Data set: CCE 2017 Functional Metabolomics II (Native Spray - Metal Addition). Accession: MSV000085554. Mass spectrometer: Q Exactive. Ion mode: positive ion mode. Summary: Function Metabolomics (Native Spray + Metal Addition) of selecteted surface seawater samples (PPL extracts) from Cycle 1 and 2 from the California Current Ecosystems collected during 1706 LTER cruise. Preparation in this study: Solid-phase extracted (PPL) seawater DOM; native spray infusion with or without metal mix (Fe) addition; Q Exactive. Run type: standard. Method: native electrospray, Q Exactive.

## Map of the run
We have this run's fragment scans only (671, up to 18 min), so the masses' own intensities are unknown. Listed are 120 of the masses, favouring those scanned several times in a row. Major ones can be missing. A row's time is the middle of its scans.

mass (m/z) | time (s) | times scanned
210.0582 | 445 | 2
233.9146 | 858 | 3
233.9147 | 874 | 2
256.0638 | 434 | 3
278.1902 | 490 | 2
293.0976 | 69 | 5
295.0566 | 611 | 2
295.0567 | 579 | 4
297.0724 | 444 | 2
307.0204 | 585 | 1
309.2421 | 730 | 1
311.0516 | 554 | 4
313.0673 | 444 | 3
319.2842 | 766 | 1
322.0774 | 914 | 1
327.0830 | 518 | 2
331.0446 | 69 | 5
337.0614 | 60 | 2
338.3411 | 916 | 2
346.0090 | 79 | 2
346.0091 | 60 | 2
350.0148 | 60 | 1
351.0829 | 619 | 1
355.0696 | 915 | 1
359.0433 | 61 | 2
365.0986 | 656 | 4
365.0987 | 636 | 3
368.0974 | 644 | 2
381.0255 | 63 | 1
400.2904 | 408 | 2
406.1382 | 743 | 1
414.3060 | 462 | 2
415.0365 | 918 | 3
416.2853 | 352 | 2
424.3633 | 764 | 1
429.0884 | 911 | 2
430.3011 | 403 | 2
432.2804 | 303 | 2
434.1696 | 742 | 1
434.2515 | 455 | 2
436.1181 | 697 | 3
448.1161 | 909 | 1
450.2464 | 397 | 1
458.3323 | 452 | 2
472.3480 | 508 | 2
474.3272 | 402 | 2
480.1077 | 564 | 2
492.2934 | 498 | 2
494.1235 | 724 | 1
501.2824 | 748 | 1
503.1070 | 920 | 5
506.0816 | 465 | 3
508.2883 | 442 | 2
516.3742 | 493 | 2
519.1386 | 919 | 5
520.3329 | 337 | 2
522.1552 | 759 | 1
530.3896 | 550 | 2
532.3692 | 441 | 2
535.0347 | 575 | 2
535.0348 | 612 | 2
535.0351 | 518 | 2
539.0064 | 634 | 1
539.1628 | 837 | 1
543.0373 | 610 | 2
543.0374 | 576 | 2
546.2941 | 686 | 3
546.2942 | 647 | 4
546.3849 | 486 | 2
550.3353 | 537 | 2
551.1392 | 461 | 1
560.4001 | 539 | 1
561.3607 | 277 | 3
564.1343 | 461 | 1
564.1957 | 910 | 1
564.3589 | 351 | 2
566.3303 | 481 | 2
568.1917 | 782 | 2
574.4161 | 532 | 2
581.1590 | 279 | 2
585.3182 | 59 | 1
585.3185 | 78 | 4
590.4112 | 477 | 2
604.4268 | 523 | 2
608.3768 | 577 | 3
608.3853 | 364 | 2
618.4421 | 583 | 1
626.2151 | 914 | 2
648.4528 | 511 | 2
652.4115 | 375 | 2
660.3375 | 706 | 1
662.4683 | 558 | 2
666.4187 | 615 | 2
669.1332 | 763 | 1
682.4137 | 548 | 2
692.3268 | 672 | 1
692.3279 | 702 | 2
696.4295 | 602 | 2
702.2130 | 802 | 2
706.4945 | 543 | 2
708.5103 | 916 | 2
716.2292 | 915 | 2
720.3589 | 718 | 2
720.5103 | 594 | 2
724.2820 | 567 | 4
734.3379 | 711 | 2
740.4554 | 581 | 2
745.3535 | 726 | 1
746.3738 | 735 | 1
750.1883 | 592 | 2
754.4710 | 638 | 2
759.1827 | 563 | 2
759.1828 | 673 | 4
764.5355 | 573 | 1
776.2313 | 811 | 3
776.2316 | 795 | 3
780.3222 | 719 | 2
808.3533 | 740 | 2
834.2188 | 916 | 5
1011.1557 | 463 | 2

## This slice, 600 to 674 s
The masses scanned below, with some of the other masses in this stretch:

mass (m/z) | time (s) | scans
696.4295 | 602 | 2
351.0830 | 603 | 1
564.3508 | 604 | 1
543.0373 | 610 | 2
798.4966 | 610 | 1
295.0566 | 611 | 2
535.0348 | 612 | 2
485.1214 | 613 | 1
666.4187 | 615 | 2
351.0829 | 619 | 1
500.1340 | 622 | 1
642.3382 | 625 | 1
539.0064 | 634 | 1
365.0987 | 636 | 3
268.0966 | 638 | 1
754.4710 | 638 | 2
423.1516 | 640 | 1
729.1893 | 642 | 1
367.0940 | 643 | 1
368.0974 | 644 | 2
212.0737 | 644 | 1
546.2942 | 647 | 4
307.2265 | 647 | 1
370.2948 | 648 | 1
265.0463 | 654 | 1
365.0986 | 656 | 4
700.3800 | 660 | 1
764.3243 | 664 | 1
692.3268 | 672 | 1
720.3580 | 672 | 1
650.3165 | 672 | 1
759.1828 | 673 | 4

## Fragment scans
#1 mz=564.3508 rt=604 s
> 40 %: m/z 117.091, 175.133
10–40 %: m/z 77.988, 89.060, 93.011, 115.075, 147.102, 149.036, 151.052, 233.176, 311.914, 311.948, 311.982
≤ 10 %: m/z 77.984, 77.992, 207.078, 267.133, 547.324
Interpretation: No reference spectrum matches. No confident formula. Fragments with one fitting formula: 147.102 C7H15O3+, 89.060 C4H9O2+.

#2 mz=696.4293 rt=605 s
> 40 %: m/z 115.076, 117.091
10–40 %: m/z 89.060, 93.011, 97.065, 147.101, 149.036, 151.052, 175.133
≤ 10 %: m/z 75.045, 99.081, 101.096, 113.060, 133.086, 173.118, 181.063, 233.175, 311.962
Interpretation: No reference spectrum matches. No confident formula. Fragments with one fitting formula: 117.091 C6H13O2+, 115.076 C6H11O2+, 113.060 C6H9O2+, 101.096 C6H13O+, 99.081 C6H11O+, 97.065 C6H9O+, 89.060 C4H9O2+, 75.045 C3H7O2+.

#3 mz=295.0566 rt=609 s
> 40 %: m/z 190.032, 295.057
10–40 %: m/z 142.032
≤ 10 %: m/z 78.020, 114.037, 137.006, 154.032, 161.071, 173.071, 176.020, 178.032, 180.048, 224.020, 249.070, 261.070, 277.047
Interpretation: Likely formula C13H14N2O2S2 ([M+H]+, ion C13H15N2O2S2+). (p = 0.95).
Candidates for C13H14N2O2S2 [M+H]+, with the chance of each:
- O=CC1CSC(C2CSC(c3ccccc3O)=N2)N1 (in silico): 20%
- not listed: 80%
Assigned peaks:
- 114.037 C5H8NS+
- 142.032 C6H8NOS+
- 173.071 C10H9N2O+
- 176.020 C6H10NOS2+
- 178.032 C9H8NOS+
- 190.032 C10H8NOS+
- 261.070 C13H13N2O2S+
- 295.057 precursor

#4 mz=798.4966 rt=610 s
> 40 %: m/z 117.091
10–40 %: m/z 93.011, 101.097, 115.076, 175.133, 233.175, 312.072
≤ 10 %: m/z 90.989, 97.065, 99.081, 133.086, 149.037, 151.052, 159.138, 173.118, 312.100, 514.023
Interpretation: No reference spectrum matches. No confident formula. Fragments with one fitting formula: 173.118 C9H17O3+, 117.091 C6H13O2+, 115.076 C6H11O2+, 101.097 C6H13O+, 97.065 C6H9O+.

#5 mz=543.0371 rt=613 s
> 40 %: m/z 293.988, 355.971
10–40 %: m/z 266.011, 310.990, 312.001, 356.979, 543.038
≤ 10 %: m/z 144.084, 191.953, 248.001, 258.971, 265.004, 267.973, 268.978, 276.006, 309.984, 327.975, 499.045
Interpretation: Reads as inorganic or metal-containing ion. (p = 0.80)

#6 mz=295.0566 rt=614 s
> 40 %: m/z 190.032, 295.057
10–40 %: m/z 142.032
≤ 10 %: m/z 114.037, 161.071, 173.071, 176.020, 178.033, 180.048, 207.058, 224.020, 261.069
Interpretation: Likely formula C13H14N2O2S2 ([M+H]+, ion C13H15N2O2S2+). (p = 0.95).
Candidates for C13H14N2O2S2 [M+H]+, with the chance of each:
- O=CC1CSC(C2CSC(c3ccccc3O)=N2)N1 (in silico): 20%
- not listed: 80%
Assigned peaks:
- 114.037 C5H8NS+
- 142.032 C6H8NOS+
- 173.071 C10H9N2O+
- 176.020 C6H10NOS2+
- 190.032 C10H8NOS+
- 224.020 C10H10NOS2+
- 295.057 precursor

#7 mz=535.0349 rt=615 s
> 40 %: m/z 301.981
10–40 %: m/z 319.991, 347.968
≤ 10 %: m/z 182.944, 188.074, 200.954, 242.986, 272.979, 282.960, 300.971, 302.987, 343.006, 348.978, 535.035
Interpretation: Reads as inorganic or metal-containing ion. (p = 0.80)

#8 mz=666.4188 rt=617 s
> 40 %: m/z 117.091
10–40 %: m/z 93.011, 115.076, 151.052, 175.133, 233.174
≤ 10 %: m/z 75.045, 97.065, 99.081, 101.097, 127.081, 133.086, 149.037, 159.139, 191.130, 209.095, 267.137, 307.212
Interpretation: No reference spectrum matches. No confident formula. Fragments with one fitting formula: 117.091 C6H13O2+, 115.076 C6H11O2+, 101.097 C6H13O+, 99.081 C6H11O+, 97.065 C6H9O+, 75.045 C3H7O2+.

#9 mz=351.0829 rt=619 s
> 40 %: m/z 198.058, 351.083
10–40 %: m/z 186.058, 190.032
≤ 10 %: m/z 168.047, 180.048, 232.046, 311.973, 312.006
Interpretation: Likely formula C16H18N2O3S2 ([M+H]+, ion C16H19N2O3S2+). (p = 0.76).
Assigned peaks:
- 180.048 C9H10NOS+
- 186.058 C8H12NO2S+
- 190.032 C10H8NOS+
- 198.058 C9H12NO2S+
- 232.046 C9H14NO2S2+
- 351.083 precursor

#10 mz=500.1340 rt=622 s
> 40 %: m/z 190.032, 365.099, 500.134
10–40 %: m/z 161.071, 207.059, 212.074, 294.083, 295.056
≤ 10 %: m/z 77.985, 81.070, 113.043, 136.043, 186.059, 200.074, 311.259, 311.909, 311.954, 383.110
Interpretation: Likely formula C21H29N3O5S3 ([M+H]+, ion C21H30N3O5S3+). (p = 0.75).
Assigned peaks:
- 81.070 C6H9+
- 113.043 C6H9S+
- 136.043 C4H10NO2S+
- 161.071 C9H9N2O+
- 186.059 C8H12NO2S+
- 190.032 C10H8NOS+
- 200.074 C9H14NO2S+
- 207.059 C10H11N2OS+
- 212.074 C10H14NO2S+
- 294.083 C11H20NO4S2+
- 365.099 C17H21N2O3S2+
- 383.110 C17H23N2O4S2+
- 500.134 precursor

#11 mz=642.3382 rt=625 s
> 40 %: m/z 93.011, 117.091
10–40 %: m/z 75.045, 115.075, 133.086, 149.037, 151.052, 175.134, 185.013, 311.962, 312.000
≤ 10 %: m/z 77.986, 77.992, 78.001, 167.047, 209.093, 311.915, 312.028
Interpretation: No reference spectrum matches. No confident formula. Fragments with one fitting formula: 117.091 C6H13O2+, 75.045 C3H7O2+.

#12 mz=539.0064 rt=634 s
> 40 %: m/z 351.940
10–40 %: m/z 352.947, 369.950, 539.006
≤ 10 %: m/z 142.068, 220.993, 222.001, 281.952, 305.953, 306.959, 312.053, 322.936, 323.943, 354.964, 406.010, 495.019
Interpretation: Reads as inorganic or metal-containing ion. (p = 0.80)

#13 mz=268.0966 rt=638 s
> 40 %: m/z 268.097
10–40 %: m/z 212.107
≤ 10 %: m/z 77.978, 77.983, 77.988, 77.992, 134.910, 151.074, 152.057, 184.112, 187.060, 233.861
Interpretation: Best ion formula, uncertain: C16H14NO3+.

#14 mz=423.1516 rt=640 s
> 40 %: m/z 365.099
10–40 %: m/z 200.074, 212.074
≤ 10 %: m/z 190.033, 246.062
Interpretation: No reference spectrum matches. Candidate ion formulas, none certain: C19H27N4O3S2+ 0.23.

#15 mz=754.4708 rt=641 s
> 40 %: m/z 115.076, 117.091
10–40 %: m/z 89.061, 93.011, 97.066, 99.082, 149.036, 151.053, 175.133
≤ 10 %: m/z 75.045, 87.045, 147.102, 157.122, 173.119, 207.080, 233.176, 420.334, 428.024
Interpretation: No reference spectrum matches. No confident formula. Fragments with one fitting formula: 147.102 C7H15O3+, 117.091 C6H13O2+, 115.076 C6H11O2+, 99.082 C6H11O+, 97.066 C6H9O+, 89.061 C4H9O2+, 87.045 C4H7O2+, 75.045 C3H7O2+.

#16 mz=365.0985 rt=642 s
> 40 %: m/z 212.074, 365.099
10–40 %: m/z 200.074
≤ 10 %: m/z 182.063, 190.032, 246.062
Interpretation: Best ion formula, uncertain: C17H21N2O3S2+. (p = 0.80).
Assigned peaks:
- 182.063 C9H12NOS+
- 190.032 C10H8NOS+
- 200.074 C9H14NO2S+
- 212.074 C10H14NO2S+
- 246.062 C10H16NO2S2+
- 365.099 precursor

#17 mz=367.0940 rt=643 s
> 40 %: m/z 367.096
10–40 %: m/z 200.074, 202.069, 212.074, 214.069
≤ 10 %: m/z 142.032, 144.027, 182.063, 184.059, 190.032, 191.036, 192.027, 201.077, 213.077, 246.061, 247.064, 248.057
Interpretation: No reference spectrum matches. Candidate ion formulas, none certain: C14H20N2NaO6S+ 0.18.

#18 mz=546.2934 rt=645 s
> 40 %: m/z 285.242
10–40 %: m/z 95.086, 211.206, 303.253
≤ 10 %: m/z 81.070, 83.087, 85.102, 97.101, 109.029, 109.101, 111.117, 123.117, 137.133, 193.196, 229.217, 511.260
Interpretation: A weak lead: SQMG 14:0, C23H44O11S, [M+NH4]+. (p = 0.67).
Assigned peaks:
- 81.070 C6H9+
- 85.102 C6H13+
- 95.086 C7H11+
- 97.101 C7H13+
- 109.101 C8H13+
- 111.117 C8H15+
- 123.117 C9H15+
- 211.206 C14H27O+
- 229.217 C14H29O2+
- 285.242 C17H33O3+
- 303.253 C17H35O4+
- 511.260 C23H43O10S+

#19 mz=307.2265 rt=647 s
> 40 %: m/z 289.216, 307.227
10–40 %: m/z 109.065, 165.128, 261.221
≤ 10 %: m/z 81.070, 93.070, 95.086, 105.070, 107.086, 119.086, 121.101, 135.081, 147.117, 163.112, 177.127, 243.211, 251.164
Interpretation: The ion is C19H31O3+. (p = 1.00).
Assigned peaks:
- 81.070 C6H9+
- 93.070 C7H9+
- 95.086 C7H11+
- 105.070 C8H9+
- 107.086 C8H11+
- 109.065 C7H9O+
- 119.086 C9H11+
- 121.101 C9H13+
- 135.081 C9H11O+
- 147.117 C11H15+
- 163.112 C11H15O+
- 165.128 C11H17O+
- 243.211 C18H27+
- 251.164 C15H23O3+
- 261.221 C18H29O+
- 289.216 C19H29O2+
- 307.227 precursor

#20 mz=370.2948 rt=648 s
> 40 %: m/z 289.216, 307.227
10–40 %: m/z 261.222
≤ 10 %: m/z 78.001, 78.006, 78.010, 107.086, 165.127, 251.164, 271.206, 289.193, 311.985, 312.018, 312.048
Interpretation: Likely formula C21H36O4 ([M+NH4]+, ion C21H40NO4+). (p = 0.91).
Assigned peaks:
- 165.127 C11H17O+
- 261.222 C18H29O+
- 271.206 C19H27O+
- 289.216 C19H29O2+
- 307.227 C19H31O3+

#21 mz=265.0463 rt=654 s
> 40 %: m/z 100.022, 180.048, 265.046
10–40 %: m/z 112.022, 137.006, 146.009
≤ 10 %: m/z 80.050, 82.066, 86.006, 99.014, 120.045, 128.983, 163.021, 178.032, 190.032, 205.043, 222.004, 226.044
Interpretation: Likely formula C12H12N2OS2 ([M+H]+, ion C12H13N2OS2+). (p = 0.98). Class: Phenols.
Candidates for C12H12N2OS2 [M+H]+, with the chance of each:
- Oc1ccccc1C1=NC(C2N=CCS2)CS1 (in silico): 15%
- not listed: 85%
Assigned peaks:
- 80.050 C5H6N+
- 86.006 C3H4NS+
- 100.022 C4H6NS+
- 112.022 C5H6NS+
- 120.045 C7H6NO+
- 128.983 C5H5S2+
- 137.006 C7H5OS+
- 146.009 C5H8NS2+
- 163.021 C9H7OS+
- 180.048 C9H10NOS+
- 190.032 C10H8NOS+
- 205.043 C10H9N2OS+
- 222.004 C10H8NOS2+
- 265.046 precursor

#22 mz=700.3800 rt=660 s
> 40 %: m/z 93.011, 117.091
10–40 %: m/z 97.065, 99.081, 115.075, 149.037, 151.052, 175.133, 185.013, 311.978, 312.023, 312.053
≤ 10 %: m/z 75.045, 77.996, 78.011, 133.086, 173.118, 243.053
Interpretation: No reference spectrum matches. No confident formula. Fragments with one fitting formula: 117.091 C6H13O2+, 99.081 C6H11O+, 97.065 C6H9O+, 75.045 C3H7O2+.

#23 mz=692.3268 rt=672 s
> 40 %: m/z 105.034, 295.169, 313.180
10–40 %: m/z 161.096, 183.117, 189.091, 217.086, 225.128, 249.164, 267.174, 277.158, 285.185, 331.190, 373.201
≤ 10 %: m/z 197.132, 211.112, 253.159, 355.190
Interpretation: Likely formula C35H46O13 ([M+NH4]+, ion C35H50NO13+). (p = 0.99). Class: Prenol lipids.
Assigned peaks:
- 105.034 C7H5O+
- 161.096 C11H13O+
- 183.117 C14H15+
- 189.091 C12H13O2+
- 197.132 C15H17+
- 211.112 C15H15O+
- 225.128 C16H17O+
- 249.164 C19H21+
- 253.159 C18H21O+
- 267.174 C19H23O+
- 277.158 C20H21O+
- 285.185 C19H25O2+
- 295.169 C20H23O2+
- 313.180 C20H25O3+
- 331.190 C20H27O4+
- 355.190 C22H27O4+
- 373.201 C22H29O5+

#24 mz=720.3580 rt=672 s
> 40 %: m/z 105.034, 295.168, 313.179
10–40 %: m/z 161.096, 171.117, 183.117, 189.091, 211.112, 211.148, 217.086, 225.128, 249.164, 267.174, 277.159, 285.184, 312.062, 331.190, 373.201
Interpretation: Likely formula C37H50O13 ([M+NH4]+, ion C37H54NO13+). (p = 0.94).
Assigned peaks:
- 105.034 C7H5O+
- 161.096 C11H13O+
- 171.117 C13H15+
- 183.117 C14H15+
- 189.091 C12H13O2+
- 211.112 C15H15O+
- 211.148 C16H19+
- 217.086 C13H13O3+
- 225.128 C16H17O+
- 249.164 C19H21+
- 267.174 C19H23O+
- 277.159 C20H21O+
- 285.184 C19H25O2+
- 331.190 C20H27O4+
- 373.201 C22H29O5+

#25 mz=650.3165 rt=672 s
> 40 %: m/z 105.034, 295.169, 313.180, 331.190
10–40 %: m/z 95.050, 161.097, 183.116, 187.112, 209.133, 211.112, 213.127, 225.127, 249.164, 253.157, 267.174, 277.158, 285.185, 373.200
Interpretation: Likely formula C33H44O12 ([M+NH4]+, ion C33H48NO12+). (p = 0.99). Class: Prenol lipids.
Assigned peaks:
- 95.050 C6H7O+
- 105.034 C7H5O+
- 161.097 C11H13O+
- 187.112 C13H15O+
- 209.133 C16H17+
- 211.112 C15H15O+
- 213.127 C15H17O+
- 249.164 C19H21+
- 267.174 C19H23O+
- 285.185 C19H25O2+
- 295.169 C20H23O2+
- 313.180 C20H25O3+
- 331.190 C20H27O4+

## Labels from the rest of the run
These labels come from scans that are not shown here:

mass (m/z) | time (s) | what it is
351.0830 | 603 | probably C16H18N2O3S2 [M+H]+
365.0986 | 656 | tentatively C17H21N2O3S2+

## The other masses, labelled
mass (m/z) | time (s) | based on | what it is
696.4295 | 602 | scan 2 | unknown
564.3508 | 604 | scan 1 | unknown
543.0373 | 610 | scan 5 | probably an inorganic or metal-containing ion
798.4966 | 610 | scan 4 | unknown
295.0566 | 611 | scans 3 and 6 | probably C13H14N2O2S2 [M+H]+
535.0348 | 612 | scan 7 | probably an inorganic or metal-containing ion
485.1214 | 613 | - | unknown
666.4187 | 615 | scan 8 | unknown
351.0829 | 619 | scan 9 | probably C16H18N2O3S2 [M+H]+
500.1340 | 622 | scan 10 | probably C21H29N3O5S3 [M+H]+
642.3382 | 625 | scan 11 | unknown
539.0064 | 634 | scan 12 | probably an inorganic or metal-containing ion
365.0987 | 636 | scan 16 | tentatively C17H21N2O3S2+
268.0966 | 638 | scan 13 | tentatively C16H14NO3+
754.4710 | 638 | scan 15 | unknown
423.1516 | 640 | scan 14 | unknown
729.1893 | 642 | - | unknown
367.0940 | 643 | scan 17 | unknown
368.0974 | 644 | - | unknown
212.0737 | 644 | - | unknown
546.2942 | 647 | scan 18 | tentatively SQMG 14:0, C23H44O11S [M+NH4]+
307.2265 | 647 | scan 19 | C19H31O3+
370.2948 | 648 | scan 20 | probably C21H36O4 [M+NH4]+
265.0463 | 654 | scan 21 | probably C12H12N2OS2 [M+H]+
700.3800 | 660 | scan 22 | unknown
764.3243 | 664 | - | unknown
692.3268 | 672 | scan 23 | probably C35H46O13 [M+NH4]+
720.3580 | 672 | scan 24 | probably C37H50O13 [M+NH4]+
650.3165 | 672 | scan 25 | probably C33H44O12 [M+NH4]+
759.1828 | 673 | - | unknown